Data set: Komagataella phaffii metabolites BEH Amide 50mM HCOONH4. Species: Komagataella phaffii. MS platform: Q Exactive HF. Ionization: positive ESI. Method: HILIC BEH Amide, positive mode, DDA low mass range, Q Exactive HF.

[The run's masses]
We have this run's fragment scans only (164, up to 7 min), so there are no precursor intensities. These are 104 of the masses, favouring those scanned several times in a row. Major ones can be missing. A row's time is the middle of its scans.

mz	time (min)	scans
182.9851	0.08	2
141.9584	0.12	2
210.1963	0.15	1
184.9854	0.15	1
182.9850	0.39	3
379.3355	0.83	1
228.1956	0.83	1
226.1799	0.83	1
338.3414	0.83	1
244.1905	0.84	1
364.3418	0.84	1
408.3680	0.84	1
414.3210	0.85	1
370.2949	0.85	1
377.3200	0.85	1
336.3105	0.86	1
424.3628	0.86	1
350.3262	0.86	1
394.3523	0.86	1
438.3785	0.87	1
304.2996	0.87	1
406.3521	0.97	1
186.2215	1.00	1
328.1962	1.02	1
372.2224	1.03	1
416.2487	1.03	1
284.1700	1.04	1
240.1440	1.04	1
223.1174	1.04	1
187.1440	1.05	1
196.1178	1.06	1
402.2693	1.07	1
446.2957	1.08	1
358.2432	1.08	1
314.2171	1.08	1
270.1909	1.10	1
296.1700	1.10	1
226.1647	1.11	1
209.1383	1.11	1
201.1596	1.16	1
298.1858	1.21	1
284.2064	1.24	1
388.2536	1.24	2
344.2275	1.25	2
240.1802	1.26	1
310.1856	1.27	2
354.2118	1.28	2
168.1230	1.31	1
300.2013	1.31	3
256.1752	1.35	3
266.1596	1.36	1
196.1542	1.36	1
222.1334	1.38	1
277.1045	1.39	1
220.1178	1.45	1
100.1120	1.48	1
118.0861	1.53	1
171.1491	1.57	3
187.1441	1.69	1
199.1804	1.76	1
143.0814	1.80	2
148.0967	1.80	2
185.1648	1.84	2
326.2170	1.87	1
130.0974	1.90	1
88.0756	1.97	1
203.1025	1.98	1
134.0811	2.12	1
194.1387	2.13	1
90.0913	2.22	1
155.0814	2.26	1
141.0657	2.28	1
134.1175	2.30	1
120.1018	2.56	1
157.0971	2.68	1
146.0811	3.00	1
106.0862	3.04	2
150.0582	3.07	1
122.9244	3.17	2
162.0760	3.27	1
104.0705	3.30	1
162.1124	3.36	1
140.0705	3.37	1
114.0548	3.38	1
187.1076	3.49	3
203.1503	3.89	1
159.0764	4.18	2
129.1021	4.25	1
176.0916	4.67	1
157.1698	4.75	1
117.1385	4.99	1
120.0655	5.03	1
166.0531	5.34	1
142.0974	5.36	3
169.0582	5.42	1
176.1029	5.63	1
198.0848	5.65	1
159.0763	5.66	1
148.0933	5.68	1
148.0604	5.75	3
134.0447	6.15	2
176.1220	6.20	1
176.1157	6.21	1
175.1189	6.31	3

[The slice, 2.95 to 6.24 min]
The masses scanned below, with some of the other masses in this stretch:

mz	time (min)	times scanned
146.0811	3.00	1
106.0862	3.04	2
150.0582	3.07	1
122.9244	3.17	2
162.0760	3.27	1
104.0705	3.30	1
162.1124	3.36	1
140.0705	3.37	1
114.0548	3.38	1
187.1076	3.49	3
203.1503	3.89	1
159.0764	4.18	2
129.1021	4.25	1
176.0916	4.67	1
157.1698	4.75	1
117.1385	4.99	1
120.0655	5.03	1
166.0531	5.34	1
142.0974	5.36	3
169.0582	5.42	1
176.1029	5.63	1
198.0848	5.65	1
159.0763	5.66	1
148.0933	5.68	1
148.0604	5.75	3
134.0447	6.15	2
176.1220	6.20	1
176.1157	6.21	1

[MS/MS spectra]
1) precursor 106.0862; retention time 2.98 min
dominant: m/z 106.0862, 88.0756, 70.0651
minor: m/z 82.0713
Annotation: Ion C4H12NO2+, likely [M+H]+ of C4H11NO2; structure open. Estimated probability 0.95.
Structure candidates for C4H11NO2 [M+H]+, most likely first:
41% Diethanolamine, OCCNCCO
59% something else
Fragment ions:
70.0651 C4H8N+ loss of 2 H2O
88.0756 C4H10NO+ loss of H2O
106.0862 C4H12NO2+ precursor

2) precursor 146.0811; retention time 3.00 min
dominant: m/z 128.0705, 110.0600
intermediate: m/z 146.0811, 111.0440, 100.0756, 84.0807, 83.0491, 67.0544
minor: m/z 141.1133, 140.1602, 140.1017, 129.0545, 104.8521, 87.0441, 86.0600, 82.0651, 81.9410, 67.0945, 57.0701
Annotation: Ion C6H12NO3+, likely [M+H]+ of C6H11NO3; structure open. Estimated probability 0.84.
Fragment ions:
67.0544 C5H7+ loss of CH5NO3
82.0651 C5H8N+ loss of CH2O2 + H2O
83.0491 C5H7O+ loss of CH5NO2
84.0807 C5H10N+ loss of CH2O3
100.0756 C5H10NO+ loss of CH2O2
110.0600 C6H8NO+ loss of 2 H2O
111.0440 C6H7O2+ loss of H2O + NH3
128.0705 C6H10NO2+ loss of H2O
129.0545 C6H9O3+ loss of NH3
146.0811 C6H12NO3+ precursor

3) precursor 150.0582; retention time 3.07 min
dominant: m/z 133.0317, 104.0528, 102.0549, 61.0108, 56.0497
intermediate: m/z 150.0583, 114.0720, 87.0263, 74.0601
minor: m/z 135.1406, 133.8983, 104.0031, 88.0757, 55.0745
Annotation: Neutral formula C5H11NO2S ([M+H]+); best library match Methionine, SMILES C(CC(N)C(=O)O)SC.
Fragment ions:
56.0497 C3H6N+ loss of C2H6O2S
61.0108 C2H5S+ loss of C3H7NO2
74.0601 C3H8NO+ loss of C2H4OS
87.0263 C4H7S+ loss of CH5NO2
102.0549 C4H8NO2+ loss of CH4S
104.0528 C4H10NS+ loss of CH2O2
133.0317 C5H9O2S+ loss of NH3
150.0583 C5H12NO2S+ precursor

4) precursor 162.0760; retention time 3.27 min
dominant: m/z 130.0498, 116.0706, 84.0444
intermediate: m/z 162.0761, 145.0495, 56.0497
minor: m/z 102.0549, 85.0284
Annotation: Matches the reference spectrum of Glutamic acid gamma methyl ester. Formula C6H11NO4, ion [M+H]+, structure COC(=O)CCC(N)C(=O)O.
Fragment ions:
56.0497 C3H6N+
84.0444 C4H6NO+ loss of C2H6O3
85.0284 C4H5O2+ loss of C2H7NO2
102.0549 C4H8NO2+ (*CCC(N)C(=O)O)
116.0706 C5H10NO2+ loss of CH2O2
130.0498 C5H8NO3+ loss of CH4O
145.0495 C6H9O4+ loss of NH3
162.0761 C6H12NO4+ precursor

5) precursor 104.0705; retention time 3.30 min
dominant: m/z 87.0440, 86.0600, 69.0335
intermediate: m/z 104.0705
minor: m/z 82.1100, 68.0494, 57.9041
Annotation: [M+H]+ of C4H9NO2, probably gamma-Aminobutyric acid, NCCCC(=O)O. Estimated probability 0.75.
Structure candidates for C4H9NO2 [M+H]+, most likely first:
75% gamma-Aminobutyric acid, NCCCC(=O)O
25% something else
Fragment ions:
69.0335 C4H5O+ loss of H2O + NH3
86.0600 C4H8NO+ loss of H2O
87.0440 C4H7O2+ loss of NH3
104.0705 C4H10NO2+ precursor

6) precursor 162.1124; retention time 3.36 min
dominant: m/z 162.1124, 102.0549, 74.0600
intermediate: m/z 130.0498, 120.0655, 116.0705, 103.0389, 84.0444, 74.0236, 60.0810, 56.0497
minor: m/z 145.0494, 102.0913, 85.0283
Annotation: Ion formula C7H16NO3+; adduct and structure open. Estimated probability 1.00.
Fragment ions:
56.0497 C3H6N+
60.0810 C3H10N+
74.0236 C2H4NO2+ loss of C5H12O
74.0600 C3H8NO+ loss of C4H8O2
84.0444 C4H6NO+
85.0283 C4H5O2+
102.0549 C4H8NO2+ loss of C3H8O
102.0913 C5H12NO+ loss of C2H4O2
103.0389 C4H7O3+ loss of C3H9N
116.0705 C5H10NO2+ loss of C2H6O
120.0655 C4H10NO3+ loss of C3H6
162.1124 C7H16NO3+ precursor

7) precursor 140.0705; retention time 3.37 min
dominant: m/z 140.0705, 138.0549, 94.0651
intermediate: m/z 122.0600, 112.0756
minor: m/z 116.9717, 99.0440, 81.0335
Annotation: Ion formula C7H10NO2+; adduct and structure open. Estimated probability 1.00.
Fragment ions:
94.0651 C6H8N+ loss of CH2O2
99.0440 C5H7O2+ loss of C2H3N
112.0756 C6H10NO+ loss of CO
122.0600 C7H8NO+ loss of H2O
140.0705 C7H10NO2+ precursor

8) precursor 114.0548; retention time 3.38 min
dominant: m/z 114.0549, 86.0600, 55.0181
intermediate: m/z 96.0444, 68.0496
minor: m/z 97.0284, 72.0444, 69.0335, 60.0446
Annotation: Ion formula C5H8NO2+; adduct and structure open. Estimated probability 1.00.
Structure candidates, most likely first:
22% 5-aminolevulinic acid, NCC(=O)CCC(=O)O as [M+H-H2O]+
8% N=C1CCCC(=O)O1 as [M+H]+ (in silico)
7% Glutarimide, O=C1CCCC(=O)N1 as [M+H]+
63% something else
Fragment ions:
55.0181 C3H3O+ loss of C2H5NO
68.0496 C4H6N+ loss of CH2O2
69.0335 C4H5O+ loss of CH3NO
86.0600 C4H8NO+ loss of CO
96.0444 C5H6NO+ loss of H2O
114.0549 C5H8NO2+ precursor

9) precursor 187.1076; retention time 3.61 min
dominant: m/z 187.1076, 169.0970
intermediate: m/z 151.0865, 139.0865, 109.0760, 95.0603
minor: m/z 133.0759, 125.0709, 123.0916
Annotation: Ion C8H15N2O3+, likely [M+H]+ of C8H14N2O3; structure open. Estimated probability 0.92. Likely class: Azoles.
Fragment ions:
95.0603 C5H7N2+ loss of C3H8O3
109.0760 C6H9N2+ loss of C2H6O3
123.0916 C7H11N2+ loss of CH2O2 + H2O
125.0709 C6H9N2O+ loss of C2H6O2
139.0865 C7H11N2O+ loss of CH4O2
151.0865 C8H11N2O+ loss of 2 H2O
169.0970 C8H13N2O2+ loss of H2O
187.1076 C8H15N2O3+ precursor

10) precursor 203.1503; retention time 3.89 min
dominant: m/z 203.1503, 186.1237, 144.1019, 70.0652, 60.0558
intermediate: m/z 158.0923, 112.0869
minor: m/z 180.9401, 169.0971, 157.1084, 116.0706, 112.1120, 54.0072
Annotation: Ion C8H19N4O2+, likely [M+H]+ of C8H18N4O2; structure open. Estimated probability 0.85.
Structure candidates for C8H18N4O2 [M+H]+, most likely first:
26% Arginine ethyl ester, CCOC(=O)C(N)CCCNC(=N)N
74% something else
Fragment ions:
70.0652 C4H8N+
112.0869 C5H10N3+ loss of C3H9NO2
144.1019 C7H14NO2+ loss of CH5N3
158.0923 C6H12N3O2+ loss of C2H7N
186.1237 C8H16N3O2+ loss of NH3
203.1503 C8H19N4O2+ precursor

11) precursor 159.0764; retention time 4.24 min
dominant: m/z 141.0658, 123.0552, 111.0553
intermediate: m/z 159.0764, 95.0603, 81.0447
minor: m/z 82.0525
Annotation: [M+H]+ of C6H10N2O3, probably 1-(1H-imidazol-4-yl)propane-1,2,3-triol, OCC(O)C(O)c1c[nH]cn1. Estimated probability 0.75. Likely class: Azoles.
Structure candidates for C6H10N2O3 [M+H]+, most likely first:
75% 1-(1H-imidazol-4-yl)propane-1,2,3-triol, OCC(O)C(O)c1c[nH]cn1
25% something else
Fragment ions:
81.0447 C4H5N2+ loss of C2H6O3
95.0603 C5H7N2+ loss of CH2O2 + H2O
111.0553 C5H7N2O+ loss of CH4O2
123.0552 C6H7N2O+ loss of 2 H2O
141.0658 C6H9N2O2+ loss of H2O
159.0764 C6H11N2O3+ precursor

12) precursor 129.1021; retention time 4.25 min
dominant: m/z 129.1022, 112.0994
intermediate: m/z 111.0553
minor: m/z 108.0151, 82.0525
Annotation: Ion formula C6H13N2O+; adduct and structure open. Estimated probability 0.99.
Structure candidates for C6H12N2O [M+H]+, most likely first:
21% 1-oxido-4-aza-1-azoniabicyclo[2.2.2]octane, [O-][N+]12CCN(CC1)CC2
79% something else

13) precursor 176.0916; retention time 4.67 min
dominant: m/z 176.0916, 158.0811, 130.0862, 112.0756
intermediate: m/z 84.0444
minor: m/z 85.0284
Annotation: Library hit: CCNC(CCC(=O)O)C(=O)O; C7H13NO4; [M+H]+.
Fragment ions:
84.0444 C4H6NO+ loss of C3H8O3
85.0284 C4H5O2+ loss of C3H9NO2
112.0756 C6H10NO+ loss of CH2O2 + H2O
130.0862 C6H12NO2+ loss of CH2O2
158.0811 C7H12NO3+ loss of H2O
176.0916 C7H14NO4+ precursor

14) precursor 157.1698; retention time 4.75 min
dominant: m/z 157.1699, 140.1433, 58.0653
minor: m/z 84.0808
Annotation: Tentatively 4-Amino-2,2,6,6-tetramethylpyridine, CC1(C)CC(N)CC(C)(C)N1 (C9H20N2, [M+H]+). Estimated probability 0.64. Likely class: Piperidines.
Structure candidates for C9H20N2 [M+H]+, most likely first:
64% 4-Amino-2,2,6,6-tetramethylpyridine, CC1(C)CC(N)CC(C)(C)N1
36% something else
Fragment ions:
58.0653 C3H8N+ loss of C6H13N
140.1433 C9H18N+ loss of NH3
157.1699 C9H21N2+ precursor

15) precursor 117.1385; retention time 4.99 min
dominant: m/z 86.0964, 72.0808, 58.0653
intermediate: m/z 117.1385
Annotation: Ion C6H17N2+, likely [M+H]+ of C6H16N2; structure open. Estimated probability 1.00. Likely class: Organonitrogen compounds.
Structure candidates for C6H16N2 [M+H]+, most likely first:
11% N,N',N'-trimethylpropane-1,3-diamine, CNCCCN(C)C
89% something else
Fragment ions:
58.0653 C3H8N+ loss of C3H9N
72.0808 C4H10N+ loss of C2H7N
86.0964 C5H12N+ loss of CH5N
117.1385 C6H17N2+ precursor

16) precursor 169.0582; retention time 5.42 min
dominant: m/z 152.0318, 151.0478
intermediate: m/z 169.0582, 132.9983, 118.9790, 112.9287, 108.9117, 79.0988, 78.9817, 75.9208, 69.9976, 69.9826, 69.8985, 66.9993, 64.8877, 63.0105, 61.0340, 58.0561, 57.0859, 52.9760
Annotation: [M+Na]+ of C5H10N2O3; a weak lead is Glutamine, NC(=O)CCC(N)C(=O)O or something close to it. Estimated probability 0.57.
Structure candidates for C5H10N2O3 [M+Na]+, most likely first:
33% Glutamine, NC(=O)CCC(N)C(=O)O
67% something else
Fragment ions:
151.0478 C5H8N2NaO2+ loss of H2O
152.0318 C5H7NNaO3+ loss of NH3
169.0582 C5H10N2NaO3+ precursor

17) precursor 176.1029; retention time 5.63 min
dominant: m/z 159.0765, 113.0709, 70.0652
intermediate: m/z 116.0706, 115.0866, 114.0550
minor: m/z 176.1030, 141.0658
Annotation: Neutral formula C6H13N3O3 ([M+H]+); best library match Citrulline, SMILES NC(=O)NCCCC(N)C(=O)O.
Fragment ions:
70.0652 C4H8N+
113.0709 C5H9N2O+ loss of CH5NO2
114.0550 C5H8NO2+ loss of CH6N2O
115.0866 C5H11N2O+ loss of CH3NO2
116.0706 C5H10NO2+ (*CCCC(N)C(=O)O)
141.0658 C6H9N2O2+ loss of H2O + NH3
159.0765 C6H11N2O3+ loss of NH3
176.1030 C6H14N3O3+ precursor

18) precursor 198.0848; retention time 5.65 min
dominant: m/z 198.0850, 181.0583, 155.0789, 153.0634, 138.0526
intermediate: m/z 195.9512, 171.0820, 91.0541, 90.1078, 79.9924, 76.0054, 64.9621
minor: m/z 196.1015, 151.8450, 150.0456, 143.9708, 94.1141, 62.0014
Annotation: Elutes with scan 17, and together they fit one molecule, C6H13N3O3, as [M+H]+ there and [M+Na]+ here. [M+Na]+ of C6H13N3O3, probably Citrulline, NC(=O)NCCCC(N)C(=O)O. Estimated probability 0.86. Likely class: Carboxylic acids and derivatives.
Structure candidates for C6H13N3O3 [M+Na]+, most likely first:
86% Citrulline, NC(=O)NCCCC(N)C(=O)O
14% something else
Fragment ions:
138.0526 C5H9NNaO2+ loss of CH4N2O
153.0634 C5H10N2NaO2+ loss of CH3NO
155.0789 C5H12N2NaO2+ loss of HNCO
181.0583 C6H10N2NaO3+ loss of NH3
198.0850 C6H13N3NaO3+ precursor

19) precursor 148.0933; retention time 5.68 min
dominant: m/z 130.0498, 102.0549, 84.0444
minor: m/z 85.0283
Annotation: No confident match or formula.

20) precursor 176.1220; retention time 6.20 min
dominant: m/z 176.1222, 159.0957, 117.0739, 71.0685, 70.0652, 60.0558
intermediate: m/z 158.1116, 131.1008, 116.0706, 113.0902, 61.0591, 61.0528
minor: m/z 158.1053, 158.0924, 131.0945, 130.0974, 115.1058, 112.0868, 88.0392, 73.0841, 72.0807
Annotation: Ion formula C6H15N4O2+; adduct and structure open. What was isolated is the M+1 isotope of that ion.

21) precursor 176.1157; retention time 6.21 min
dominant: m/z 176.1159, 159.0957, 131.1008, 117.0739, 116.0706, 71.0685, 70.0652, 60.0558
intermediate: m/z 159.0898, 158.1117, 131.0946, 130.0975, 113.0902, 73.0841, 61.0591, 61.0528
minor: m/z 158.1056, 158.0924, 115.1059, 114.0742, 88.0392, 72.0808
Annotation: Neutral losses: NH3 to 159.0898. Small ions: 130.0975 C5H12N3O+, 116.0706 C5H10NO2+, 70.0652 C4H8N+.

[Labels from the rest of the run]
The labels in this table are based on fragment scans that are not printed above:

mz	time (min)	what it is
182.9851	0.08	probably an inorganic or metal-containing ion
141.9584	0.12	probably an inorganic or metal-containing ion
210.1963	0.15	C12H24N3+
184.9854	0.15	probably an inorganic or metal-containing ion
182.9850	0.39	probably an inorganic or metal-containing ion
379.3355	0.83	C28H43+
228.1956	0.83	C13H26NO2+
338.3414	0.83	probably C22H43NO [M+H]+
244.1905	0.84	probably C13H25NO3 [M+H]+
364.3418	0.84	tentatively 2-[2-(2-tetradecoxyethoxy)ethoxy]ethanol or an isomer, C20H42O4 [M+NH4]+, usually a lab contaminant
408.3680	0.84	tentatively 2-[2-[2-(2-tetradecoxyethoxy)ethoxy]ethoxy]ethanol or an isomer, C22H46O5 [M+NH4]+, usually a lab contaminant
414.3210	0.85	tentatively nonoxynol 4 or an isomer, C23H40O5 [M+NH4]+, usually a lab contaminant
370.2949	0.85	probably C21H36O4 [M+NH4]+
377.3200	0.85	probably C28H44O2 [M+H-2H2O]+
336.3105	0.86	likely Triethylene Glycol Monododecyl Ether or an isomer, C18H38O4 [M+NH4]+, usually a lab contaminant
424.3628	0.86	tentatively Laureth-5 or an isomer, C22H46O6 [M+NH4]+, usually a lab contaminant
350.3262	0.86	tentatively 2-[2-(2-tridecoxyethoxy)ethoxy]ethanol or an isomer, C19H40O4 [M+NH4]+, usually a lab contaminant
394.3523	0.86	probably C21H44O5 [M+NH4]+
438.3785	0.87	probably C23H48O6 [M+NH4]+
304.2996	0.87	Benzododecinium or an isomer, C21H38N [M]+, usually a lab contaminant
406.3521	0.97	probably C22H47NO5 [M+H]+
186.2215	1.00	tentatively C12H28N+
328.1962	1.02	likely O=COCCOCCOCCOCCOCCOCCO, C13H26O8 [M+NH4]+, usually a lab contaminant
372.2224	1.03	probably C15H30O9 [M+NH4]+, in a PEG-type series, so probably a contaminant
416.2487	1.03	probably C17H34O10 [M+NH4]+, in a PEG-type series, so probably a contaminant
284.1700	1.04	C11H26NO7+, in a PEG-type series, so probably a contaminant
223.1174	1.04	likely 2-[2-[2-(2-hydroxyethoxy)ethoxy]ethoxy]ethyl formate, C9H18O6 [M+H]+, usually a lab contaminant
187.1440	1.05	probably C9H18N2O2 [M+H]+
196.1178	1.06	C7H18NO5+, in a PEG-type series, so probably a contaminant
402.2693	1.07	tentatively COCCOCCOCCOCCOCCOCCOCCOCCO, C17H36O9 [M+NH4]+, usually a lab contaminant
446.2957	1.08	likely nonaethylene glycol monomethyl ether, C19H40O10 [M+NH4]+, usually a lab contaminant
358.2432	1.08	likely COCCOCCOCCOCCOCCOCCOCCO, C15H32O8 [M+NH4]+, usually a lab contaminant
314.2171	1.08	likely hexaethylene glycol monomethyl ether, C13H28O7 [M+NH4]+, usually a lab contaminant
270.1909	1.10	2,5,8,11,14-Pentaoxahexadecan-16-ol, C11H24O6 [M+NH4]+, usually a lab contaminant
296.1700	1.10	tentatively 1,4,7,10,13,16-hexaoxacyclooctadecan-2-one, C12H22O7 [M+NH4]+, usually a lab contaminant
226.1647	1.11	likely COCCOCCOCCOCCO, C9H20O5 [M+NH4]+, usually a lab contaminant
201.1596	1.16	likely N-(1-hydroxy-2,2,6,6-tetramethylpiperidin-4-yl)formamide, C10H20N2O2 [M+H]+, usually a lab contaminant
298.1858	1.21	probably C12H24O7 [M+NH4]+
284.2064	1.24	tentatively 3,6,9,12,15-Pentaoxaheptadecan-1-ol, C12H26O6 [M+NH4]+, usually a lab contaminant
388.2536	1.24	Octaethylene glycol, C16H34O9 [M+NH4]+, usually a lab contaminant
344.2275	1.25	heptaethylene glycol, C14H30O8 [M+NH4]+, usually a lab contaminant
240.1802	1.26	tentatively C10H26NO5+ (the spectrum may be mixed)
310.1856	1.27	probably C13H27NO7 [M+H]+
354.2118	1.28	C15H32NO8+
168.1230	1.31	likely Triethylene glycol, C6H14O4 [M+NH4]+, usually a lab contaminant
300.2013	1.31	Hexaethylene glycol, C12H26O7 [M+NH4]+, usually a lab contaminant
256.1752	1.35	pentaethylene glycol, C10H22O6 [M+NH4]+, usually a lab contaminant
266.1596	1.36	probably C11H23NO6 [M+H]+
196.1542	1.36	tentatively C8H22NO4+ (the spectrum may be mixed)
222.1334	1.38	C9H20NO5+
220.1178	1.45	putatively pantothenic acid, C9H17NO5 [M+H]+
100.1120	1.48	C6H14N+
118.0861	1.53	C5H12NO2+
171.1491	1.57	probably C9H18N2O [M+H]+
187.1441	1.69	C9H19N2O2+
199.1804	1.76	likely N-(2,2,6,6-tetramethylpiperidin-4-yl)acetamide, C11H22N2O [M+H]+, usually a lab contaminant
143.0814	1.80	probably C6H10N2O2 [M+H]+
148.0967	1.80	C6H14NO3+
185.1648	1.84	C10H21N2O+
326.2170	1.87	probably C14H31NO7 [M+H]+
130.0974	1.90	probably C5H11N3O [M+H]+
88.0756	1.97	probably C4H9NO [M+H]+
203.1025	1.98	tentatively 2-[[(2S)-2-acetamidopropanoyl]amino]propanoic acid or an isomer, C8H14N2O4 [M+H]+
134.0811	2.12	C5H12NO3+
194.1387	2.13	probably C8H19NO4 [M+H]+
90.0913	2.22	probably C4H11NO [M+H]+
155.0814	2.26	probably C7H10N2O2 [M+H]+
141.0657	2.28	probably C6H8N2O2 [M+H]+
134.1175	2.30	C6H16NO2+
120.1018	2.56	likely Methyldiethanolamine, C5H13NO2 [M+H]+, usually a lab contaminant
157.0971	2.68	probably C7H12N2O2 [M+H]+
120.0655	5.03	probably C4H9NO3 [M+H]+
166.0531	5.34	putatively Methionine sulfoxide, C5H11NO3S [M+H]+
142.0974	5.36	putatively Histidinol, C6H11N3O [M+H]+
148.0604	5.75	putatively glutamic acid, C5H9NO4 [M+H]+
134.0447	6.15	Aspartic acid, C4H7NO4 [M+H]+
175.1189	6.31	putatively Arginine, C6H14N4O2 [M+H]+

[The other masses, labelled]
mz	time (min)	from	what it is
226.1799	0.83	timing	probably [M+H-H2O]+ of the molecule that gives 244.1905 (C13H25NO3)
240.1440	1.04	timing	probably [M+NH4]+ of the molecule that gives 223.1174 (C9H18O6), usually a lab contaminant
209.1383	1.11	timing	probably [M+H]+ of the molecule that gives 226.1647 (likely COCCOCCOCCOCCO), usually a lab contaminant
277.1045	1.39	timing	probably [M+K]+ of the molecule that gives 256.1752 (pentaethylene glycol), usually a lab contaminant
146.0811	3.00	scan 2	probably C6H11NO3 [M+H]+
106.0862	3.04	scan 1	probably C4H11NO2 [M+H]+
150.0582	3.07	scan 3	putatively Methionine, C5H11NO2S [M+H]+
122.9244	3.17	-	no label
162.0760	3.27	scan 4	putatively Glutamic acid gamma methyl ester, C6H11NO4 [M+H]+
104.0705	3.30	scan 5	likely gamma-Aminobutyric acid, C4H9NO2 [M+H]+
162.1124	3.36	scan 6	C7H16NO3+
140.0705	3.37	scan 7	C7H10NO2+
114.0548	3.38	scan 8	C5H8NO2+
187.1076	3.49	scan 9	probably C8H14N2O3 [M+H]+
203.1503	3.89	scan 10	probably C8H18N4O2 [M+H]+
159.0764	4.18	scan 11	likely 1-(1H-imidazol-4-yl)propane-1,2,3-triol, C6H10N2O3 [M+H]+
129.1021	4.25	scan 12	C6H13N2O+
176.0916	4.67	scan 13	putatively CCNC(CCC(=O)O)C(=O)O, C7H13NO4 [M+H]+
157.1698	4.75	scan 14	tentatively 4-Amino-2,2,6,6-tetramethylpyridine, C9H20N2 [M+H]+, usually a lab contaminant
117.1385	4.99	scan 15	probably C6H16N2 [M+H]+
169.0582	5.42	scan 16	tentatively Glutamine or an isomer, C5H10N2O3 [M+Na]+
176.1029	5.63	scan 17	putatively Citrulline, C6H13N3O3 [M+H]+
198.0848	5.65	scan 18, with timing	probably [M+Na]+ of the molecule that gives 176.1029 (putatively Citrulline)
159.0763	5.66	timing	probably [M+H-NH3]+ of the molecule that gives 176.1029 (putatively Citrulline)
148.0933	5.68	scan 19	no label
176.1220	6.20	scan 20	perhaps an isotope peak of C6H15N4O2+
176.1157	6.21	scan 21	no label

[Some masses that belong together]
- At 0.84 min, 2 masses probably come from one molecule, C13H25NO3: 244.1905 [M+H]+ and 226.1799 [M+H-H2O]+.
- At 1.04 min, 2 masses probably come from one molecule, likely 2-[2-[2-(2-hydroxyethoxy)ethoxy]ethoxy]ethyl formate (C9H18O6), usually a lab contaminant: 223.1174 [M+H]+ and 240.1440 [M+NH4]+.
- At 1.11 min, 2 masses probably come from one molecule, likely COCCOCCOCCOCCO (C9H20O5), usually a lab contaminant: 226.1647 [M+NH4]+ and 209.1383 [M+H]+.
- At 1.35 min, 2 masses probably come from one molecule, pentaethylene glycol (C10H22O6), usually a lab contaminant: 256.1752 [M+NH4]+ and 277.1045 [M+K]+.
- At 5.63 min, 3 masses probably come from one molecule, putatively Citrulline (C6H13N3O3): 176.1029 [M+H]+, 198.0848 [M+Na]+ and 159.0763 [M+H-NH3]+.